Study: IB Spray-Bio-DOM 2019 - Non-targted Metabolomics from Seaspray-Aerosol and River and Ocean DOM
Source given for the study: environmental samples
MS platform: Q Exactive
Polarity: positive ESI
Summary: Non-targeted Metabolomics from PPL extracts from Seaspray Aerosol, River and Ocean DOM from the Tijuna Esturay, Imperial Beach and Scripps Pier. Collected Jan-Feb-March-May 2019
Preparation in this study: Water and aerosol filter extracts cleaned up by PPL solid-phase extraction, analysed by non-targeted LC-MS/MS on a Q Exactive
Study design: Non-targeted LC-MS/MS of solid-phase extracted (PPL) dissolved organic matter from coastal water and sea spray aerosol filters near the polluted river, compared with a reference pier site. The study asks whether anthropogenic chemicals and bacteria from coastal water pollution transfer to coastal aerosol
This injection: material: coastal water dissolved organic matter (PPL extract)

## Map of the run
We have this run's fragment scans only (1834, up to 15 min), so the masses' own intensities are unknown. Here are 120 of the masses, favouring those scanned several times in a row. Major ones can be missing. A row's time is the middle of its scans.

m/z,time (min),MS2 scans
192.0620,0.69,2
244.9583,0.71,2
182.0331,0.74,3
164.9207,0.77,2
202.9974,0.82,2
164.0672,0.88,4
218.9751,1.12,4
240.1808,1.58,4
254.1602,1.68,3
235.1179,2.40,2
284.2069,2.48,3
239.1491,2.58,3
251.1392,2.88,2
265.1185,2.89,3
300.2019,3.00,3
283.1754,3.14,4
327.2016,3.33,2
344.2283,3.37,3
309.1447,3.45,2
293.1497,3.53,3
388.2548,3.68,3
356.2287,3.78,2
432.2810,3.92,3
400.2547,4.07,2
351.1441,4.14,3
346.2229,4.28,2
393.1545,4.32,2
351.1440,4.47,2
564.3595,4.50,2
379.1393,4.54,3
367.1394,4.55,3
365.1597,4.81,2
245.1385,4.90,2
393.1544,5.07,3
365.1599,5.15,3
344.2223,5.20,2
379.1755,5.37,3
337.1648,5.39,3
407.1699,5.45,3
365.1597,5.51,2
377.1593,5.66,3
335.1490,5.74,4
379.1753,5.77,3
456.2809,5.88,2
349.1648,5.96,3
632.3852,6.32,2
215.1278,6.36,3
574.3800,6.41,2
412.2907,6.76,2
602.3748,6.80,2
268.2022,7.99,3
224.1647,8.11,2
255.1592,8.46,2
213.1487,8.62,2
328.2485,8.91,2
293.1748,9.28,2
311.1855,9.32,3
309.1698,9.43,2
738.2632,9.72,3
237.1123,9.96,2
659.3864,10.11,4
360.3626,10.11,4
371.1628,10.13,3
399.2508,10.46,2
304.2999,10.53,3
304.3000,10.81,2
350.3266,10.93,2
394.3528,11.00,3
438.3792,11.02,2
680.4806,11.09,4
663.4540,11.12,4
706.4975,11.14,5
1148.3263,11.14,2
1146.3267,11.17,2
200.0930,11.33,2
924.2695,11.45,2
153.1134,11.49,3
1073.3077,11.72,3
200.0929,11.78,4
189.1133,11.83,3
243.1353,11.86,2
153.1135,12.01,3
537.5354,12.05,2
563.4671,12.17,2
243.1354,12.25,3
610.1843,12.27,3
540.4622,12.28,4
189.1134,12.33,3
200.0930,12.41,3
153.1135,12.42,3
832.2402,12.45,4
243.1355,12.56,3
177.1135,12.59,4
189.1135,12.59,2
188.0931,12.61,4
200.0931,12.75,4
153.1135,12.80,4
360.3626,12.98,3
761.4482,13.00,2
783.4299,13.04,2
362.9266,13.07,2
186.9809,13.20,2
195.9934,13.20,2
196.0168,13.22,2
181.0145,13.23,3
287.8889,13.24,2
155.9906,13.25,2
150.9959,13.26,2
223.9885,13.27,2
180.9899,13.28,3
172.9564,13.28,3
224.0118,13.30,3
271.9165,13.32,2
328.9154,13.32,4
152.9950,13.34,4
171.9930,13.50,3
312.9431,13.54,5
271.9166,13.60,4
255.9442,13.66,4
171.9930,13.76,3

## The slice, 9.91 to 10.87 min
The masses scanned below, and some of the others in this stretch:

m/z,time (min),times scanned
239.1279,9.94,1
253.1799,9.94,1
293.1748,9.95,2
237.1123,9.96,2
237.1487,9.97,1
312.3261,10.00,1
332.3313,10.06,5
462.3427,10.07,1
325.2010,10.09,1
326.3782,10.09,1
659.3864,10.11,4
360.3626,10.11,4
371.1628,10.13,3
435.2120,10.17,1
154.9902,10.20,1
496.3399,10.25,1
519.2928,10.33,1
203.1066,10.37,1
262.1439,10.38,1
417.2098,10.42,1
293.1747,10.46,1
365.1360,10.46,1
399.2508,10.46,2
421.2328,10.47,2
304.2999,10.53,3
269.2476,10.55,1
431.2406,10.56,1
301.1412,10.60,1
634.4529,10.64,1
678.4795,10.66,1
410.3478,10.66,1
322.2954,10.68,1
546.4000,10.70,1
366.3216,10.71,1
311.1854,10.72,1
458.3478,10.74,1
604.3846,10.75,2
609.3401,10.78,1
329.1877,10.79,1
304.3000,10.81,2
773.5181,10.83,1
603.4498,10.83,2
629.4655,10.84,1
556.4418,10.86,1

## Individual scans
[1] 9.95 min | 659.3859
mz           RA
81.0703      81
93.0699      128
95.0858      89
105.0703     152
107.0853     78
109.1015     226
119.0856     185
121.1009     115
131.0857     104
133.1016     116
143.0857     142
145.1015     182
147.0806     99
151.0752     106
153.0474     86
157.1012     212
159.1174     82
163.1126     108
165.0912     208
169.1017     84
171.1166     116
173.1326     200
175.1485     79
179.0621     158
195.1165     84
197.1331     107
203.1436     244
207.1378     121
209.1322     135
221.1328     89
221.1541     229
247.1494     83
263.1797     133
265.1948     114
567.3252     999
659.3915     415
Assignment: By mass alone: 173.1326 C13H17+, 171.1166 C13H15+, 169.1017 C13H13+, 165.0912 C10H13O2+, 159.1174 C12H15+, 157.1012 C12H13+, 145.1015 C11H13+, 143.0857 C11H11+, 133.1016 C10H13+, 131.0857 C10H11+, 121.1009 C9H13+, 119.0856 C9H11+, 109.1015 C8H13+, 107.0853 C8H11+, 105.0703 C8H9+, 95.0858 C7H11+, 93.0699 C7H9+, 81.0703 C6H9+. Formula candidates: C41H56O5P+, score 0.19. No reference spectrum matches.

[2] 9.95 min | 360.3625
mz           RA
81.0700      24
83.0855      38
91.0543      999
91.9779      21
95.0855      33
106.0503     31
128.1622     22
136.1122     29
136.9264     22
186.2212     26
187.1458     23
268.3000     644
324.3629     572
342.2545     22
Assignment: Formula candidates: C25H46N+, score 0.89. Under C25H46N+: assigned ions: 268.3000 C18H38N+, 91.0543 C7H7+. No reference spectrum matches.

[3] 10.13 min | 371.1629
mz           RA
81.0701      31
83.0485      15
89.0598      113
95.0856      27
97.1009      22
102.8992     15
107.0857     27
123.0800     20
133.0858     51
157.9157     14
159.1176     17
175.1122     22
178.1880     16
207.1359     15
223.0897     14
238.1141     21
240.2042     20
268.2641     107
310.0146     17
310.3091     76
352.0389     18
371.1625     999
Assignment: By mass alone: 133.0858 C6H13O3+, 107.0857 C8H11+, 97.1009 C7H13+, 95.0856 C7H11+, 89.0598 C4H9O2+, 81.0701 C6H9+. No formula scored well. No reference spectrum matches.

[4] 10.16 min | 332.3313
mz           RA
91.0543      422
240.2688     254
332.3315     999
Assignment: [M]+ of C23H42N: Benzyl-dimethyl-tetradecylammonium, CCCCCCCCCCCCCC[N+](C)(C)Cc1ccccc1, or an isomer much like it. Likely class: Benzene and substituted derivatives.
Assigned peaks:
91.0543 C7H7+
240.2688 C16H34N+ (loss of C7H8)
332.3315 C23H42N+ precursor

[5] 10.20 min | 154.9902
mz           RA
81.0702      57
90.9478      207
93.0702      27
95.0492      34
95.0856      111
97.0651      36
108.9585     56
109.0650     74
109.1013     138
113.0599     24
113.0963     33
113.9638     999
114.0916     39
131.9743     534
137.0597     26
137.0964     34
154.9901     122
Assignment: Reads as iron adduct ion (FeC4H7N2O+).

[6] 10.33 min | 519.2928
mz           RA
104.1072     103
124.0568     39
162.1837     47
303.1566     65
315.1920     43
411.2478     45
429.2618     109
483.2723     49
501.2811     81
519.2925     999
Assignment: Ion formula probably C27H44NaO8+.

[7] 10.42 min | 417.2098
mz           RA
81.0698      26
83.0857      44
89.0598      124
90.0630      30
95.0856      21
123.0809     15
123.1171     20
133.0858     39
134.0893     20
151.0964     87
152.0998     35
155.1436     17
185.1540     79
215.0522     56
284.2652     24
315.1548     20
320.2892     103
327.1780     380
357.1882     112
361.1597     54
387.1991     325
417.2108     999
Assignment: Likely formula C18H34O9 ([M+Na]+, ion C18H34NaO9+). This ion alone may not settle the call.
Assigned peaks:
81.0698 C6H9+
83.0857 C6H11+
89.0598 C4H9O2+
95.0856 C7H11+
123.0809 C8H11O+
123.1171 C9H15+
133.0858 C6H13O3+
151.0964 C6H15O4+
155.1436 C10H19O+
185.1540 C11H21O2+
215.0522 C7H12NaO6+
327.1780 C15H28NaO6+ (loss of C3H6O3)
357.1882 C16H30NaO7+ (loss of C2H4O2)
387.1991 C17H32NaO8+ (loss of CH2O)
417.2108 C18H34NaO9+ precursor

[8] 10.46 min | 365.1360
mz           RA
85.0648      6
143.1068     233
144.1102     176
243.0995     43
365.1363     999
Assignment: Likely formula C20H22O5 ([M+Na]+, ion C20H22NaO5+). A better scan would help confirm this.
Assigned peaks:
143.1068 C8H15O2+
243.0995 C13H16NaO3+ (loss of C7H6O2)
365.1363 C20H22NaO5+ precursor

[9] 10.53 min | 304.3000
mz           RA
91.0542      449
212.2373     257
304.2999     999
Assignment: [M]+ of C21H38N: Benzododecinium, CCCCCCCCCCCC[N+](C)(C)Cc1ccccc1, or an isomer much like it.
Assigned peaks:
91.0542 C7H7+
212.2373 C14H30N+ (loss of C7H8)
304.2999 C21H38N+ precursor

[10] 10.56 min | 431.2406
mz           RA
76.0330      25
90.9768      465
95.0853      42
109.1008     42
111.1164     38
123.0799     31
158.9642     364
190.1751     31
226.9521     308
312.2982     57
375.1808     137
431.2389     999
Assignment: Ion formula probably C23H36NaO6+. This ion alone may not settle the call. Some main peaks are unassigned, so the spectrum may be mixed.

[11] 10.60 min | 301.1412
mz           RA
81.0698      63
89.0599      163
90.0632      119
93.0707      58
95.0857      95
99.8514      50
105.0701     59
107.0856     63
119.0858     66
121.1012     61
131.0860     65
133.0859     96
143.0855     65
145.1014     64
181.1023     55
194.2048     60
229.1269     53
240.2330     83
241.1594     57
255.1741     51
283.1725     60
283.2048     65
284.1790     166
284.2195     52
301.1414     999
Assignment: Ion formula probably C16H22NaO4+. A better scan would help confirm this.
Assigned peaks:
81.0698 C6H9+
93.0707 C7H9+
95.0857 C7H11+
105.0701 C8H9+ (loss of C8H13NaO4)
107.0856 C8H11+ (loss of C8H11NaO4)
119.0858 C9H11+ (loss of C7H11NaO4)
121.1012 C9H13+ (loss of C7H9NaO4)
131.0860 C10H11+ (loss of C6H11NaO4)
143.0855 C11H11+ (loss of C5H11NaO4)
145.1014 C11H13+ (loss of C5H9NaO4)
181.1023 C14H13+
301.1414 C16H22NaO4+ precursor

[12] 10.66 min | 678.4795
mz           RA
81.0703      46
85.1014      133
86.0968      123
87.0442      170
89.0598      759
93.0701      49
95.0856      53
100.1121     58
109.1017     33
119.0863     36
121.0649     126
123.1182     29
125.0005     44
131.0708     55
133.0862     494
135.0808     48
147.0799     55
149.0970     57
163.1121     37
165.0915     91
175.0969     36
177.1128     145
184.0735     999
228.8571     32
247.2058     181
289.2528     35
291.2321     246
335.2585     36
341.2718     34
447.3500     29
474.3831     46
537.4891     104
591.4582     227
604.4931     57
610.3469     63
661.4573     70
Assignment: By mass alone: 165.0915 C10H13O2+, 133.0862 C6H13O3+, 131.0708 C6H11O3+, 121.0649 C8H9O+, 100.1121 C6H14N+, 95.0856 C7H11+, 89.0598 C4H9O2+, 87.0442 C4H7O2+, 86.0968 C5H12N+, 85.1014 C6H13+. No formula scored well. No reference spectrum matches.

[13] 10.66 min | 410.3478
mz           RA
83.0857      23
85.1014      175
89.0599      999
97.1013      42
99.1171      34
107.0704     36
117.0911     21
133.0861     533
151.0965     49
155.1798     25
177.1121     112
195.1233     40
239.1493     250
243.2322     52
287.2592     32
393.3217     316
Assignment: Tentatively 2-[2-[2-[2-(2-undecoxyethoxy)ethoxy]ethoxy]ethoxy]ethanol, CCCCCCCCCCCOCCOCCOCCOCCOCCO or a related isomer (C21H44O6, [M+NH4]+). Likely class: Organooxygen compounds.
Assigned peaks:
85.1014 C6H13+
97.1013 C7H13+
151.0965 C6H15O4+
195.1233 C8H19O5+
239.1493 C10H23O6+ (loss of C11H25N)
393.3217 C21H45O6+ (loss of NH3)

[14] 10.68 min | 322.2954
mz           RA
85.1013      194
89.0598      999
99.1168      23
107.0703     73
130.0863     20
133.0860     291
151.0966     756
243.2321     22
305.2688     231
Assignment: Tentatively 2-[2-(2-undecoxyethoxy)ethoxy]ethanol, CCCCCCCCCCCOCCOCCOCCO or a related isomer (C17H36O4, [M+NH4]+). Likely class: Organooxygen compounds.
Assigned peaks:
85.1013 C6H13+
107.0703 C4H11O3+
151.0966 C6H15O4+ (loss of C11H25N)
305.2688 C17H37O4+ (loss of NH3)

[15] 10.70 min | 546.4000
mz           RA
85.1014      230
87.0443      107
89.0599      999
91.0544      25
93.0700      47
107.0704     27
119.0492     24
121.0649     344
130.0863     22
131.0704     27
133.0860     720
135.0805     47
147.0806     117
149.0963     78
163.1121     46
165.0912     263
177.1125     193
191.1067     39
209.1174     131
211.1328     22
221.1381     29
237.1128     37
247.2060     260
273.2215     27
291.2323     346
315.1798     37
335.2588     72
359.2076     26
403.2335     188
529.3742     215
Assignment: Tentatively CCCCCCCCCc1ccc(OCCOCCOCCOCCOCCOCCOCCO)cc1 or a related isomer (C29H52O8, [M+NH4]+). Likely class: Benzene and substituted derivatives.
Assigned peaks:
85.1014 C6H13+
87.0443 C4H7O2+
93.0700 C7H9+
121.0649 C8H9O+
135.0805 C9H11O+
147.0806 C10H11O+
149.0963 C10H13O+
163.1121 C11H15O+
165.0912 C10H13O2+
209.1174 C12H17O3+
247.2060 C17H27O+
291.2323 C19H31O2+
403.2335 C20H35O8+ (loss of C9H21N)
529.3742 C29H53O8+ (loss of NH3)
Possible structures for C29H52O8 [M+NH4]+ (probability):
CCCCCCCCCc1ccc(OCCOCCOCCOCCOCCOCCOCCO)cc1, p=22%
CCCCCCC(C)(C)c1ccc(OCCOCCOCCOCCOCCOCCOCCO)cc1, p=18%
something else, p=60%

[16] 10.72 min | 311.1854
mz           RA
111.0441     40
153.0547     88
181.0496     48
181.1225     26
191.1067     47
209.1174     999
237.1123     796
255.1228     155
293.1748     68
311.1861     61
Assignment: Likely formula C17H26O5 ([M+H]+, ion C17H27O5+).
Assigned peaks:
153.0547 C8H9O3+ (loss of C9H18O2)
181.0496 C9H9O4+ (loss of C8H18O)
191.1067 C12H15O2+ (loss of C5H12O3)
209.1174 C12H17O3+ (loss of C5H10O2)
237.1123 C13H17O4+ (loss of C4H10O)
255.1228 C13H19O5+ (loss of C4H8)
293.1748 C17H25O4+ (loss of H2O)
311.1861 C17H27O5+ precursor

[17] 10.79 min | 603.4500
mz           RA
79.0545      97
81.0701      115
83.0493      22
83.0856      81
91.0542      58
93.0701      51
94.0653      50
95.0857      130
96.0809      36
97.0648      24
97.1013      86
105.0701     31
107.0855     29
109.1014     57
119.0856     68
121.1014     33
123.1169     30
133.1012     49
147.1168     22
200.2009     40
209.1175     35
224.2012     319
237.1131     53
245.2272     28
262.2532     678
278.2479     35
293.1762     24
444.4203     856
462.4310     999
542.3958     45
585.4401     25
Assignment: Tentatively the lipid PE-Cer 30:2;O2 (C32H63N2O6P, [M+H]+).
Assigned peaks:
79.0545 C6H7+
81.0701 C6H9+
83.0856 C6H11+
91.0542 C7H7+
93.0701 C7H9+
94.0653 C6H8N+
95.0857 C7H11+
97.1013 C7H13+
109.1014 C8H13+
119.0856 C9H11+
133.1012 C10H13+
224.2012 C14H26NO+
262.2532 C18H32N+
444.4203 C30H54NO+
462.4310 C30H56NO2+ (loss of C2H8NO4P)

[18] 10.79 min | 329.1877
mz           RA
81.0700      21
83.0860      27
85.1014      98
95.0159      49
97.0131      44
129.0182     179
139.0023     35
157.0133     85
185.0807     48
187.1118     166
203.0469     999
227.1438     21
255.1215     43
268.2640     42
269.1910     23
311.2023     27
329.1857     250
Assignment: Ion formula probably C17H30O4P+.
Assigned peaks:
85.1014 C6H13+
203.0469 C8H12O4P+ (loss of C9H18)
329.1857 C17H30O4P+ precursor
Possible structures for C17H29O4P [M+H]+ (probability):
CCCCCCCCCc1ccc(OP(=O)(OC)OC)cc1 (in silico), p=15%
something else, p=85%

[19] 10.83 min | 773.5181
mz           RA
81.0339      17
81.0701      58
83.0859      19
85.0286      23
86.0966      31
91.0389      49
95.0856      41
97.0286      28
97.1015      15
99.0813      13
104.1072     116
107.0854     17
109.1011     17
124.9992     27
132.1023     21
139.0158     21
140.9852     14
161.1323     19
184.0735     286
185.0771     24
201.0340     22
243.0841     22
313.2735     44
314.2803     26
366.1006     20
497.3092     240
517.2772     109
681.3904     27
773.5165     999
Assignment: By mass alone: 161.1323 C12H17+, 132.1023 C6H14NO2+, 109.1011 C8H13+, 107.0854 C8H11+, 104.1072 C5H14NO+, 97.1015 C7H13+, 97.0286 C5H5O2+, 95.0856 C7H11+, 91.0389 C3H7O3+, 86.0966 C5H12N+, 85.0286 C4H5O2+, 83.0859 C6H11+, 81.0701 C6H9+, 81.0339 C5H5O+. No formula scored well. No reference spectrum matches.

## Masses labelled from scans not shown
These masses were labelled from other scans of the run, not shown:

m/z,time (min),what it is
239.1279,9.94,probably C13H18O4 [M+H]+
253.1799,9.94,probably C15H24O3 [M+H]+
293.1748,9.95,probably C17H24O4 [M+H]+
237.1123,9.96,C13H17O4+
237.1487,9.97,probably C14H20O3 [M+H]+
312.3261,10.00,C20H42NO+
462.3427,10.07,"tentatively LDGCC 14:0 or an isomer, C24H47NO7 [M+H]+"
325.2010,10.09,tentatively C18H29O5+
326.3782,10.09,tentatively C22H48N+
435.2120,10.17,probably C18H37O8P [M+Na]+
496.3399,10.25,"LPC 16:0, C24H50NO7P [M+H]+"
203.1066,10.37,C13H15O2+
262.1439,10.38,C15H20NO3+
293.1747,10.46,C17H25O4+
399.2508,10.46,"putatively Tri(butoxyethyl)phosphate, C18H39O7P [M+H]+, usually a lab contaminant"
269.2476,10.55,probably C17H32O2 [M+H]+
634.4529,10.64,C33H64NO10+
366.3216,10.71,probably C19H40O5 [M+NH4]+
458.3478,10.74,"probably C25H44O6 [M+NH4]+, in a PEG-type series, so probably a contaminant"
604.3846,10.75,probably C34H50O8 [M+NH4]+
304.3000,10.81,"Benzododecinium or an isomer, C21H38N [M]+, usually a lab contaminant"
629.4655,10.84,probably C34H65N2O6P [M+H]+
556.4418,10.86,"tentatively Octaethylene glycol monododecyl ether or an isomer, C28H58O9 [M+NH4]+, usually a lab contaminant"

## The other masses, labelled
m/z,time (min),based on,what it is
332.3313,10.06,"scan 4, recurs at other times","Benzyl-dimethyl-tetradecylammonium or an isomer, C23H42N [M]+, usually a lab contaminant (perhaps background, or a peak's tail)"
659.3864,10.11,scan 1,not assigned
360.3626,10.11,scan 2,not assigned
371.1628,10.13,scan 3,not assigned
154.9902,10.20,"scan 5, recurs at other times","probably an iron adduct ion (perhaps background, or a peak's tail)"
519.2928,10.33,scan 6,tentatively C27H44NaO8+
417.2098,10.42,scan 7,probably C18H34O9 [M+Na]+
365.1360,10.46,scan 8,probably C20H22O5 [M+Na]+
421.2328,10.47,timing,"probably [M+Na]+ of the molecule that gives 399.2508 (putatively Tri(butoxyethyl)phosphate), usually a lab contaminant"
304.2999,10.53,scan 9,"Benzododecinium or an isomer, C21H38N [M]+, usually a lab contaminant"
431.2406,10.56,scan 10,tentatively C23H36NaO6+ (the spectrum may be mixed)
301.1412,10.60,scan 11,tentatively C16H22NaO4+
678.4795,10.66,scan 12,not assigned
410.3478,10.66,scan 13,"tentatively 2-[2-[2-[2-(2-undecoxyethoxy)ethoxy]ethoxy]ethoxy]ethanol or an isomer, C21H44O6 [M+NH4]+, usually a lab contaminant"
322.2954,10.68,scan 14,"tentatively 2-[2-(2-undecoxyethoxy)ethoxy]ethanol or an isomer, C17H36O4 [M+NH4]+, usually a lab contaminant"
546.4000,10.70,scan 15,"tentatively CCCCCCCCCc1ccc(OCCOCCOCCOCCOCCOCCOCCO)cc1 or an isomer, C29H52O8 [M+NH4]+, usually a lab contaminant"
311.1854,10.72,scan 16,probably C17H26O5 [M+H]+
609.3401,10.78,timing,probably [M+Na]+ of the molecule that gives 604.3846 (C34H50O8)
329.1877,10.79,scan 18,tentatively C17H30O4P+
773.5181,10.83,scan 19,not assigned
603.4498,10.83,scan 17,"tentatively PE-Cer 30:2;O2, C32H63N2O6P [M+H]+"

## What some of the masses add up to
- At 10.46 min, 2 masses probably come from one molecule, putatively Tri(butoxyethyl)phosphate (C18H39O7P), usually a lab contaminant: 399.2508 [M+H]+ and 421.2328 [M+Na]+.
- At 10.75 min, 2 masses probably come from one molecule, C34H50O8: 604.3846 [M+NH4]+ and 609.3401 [M+Na]+.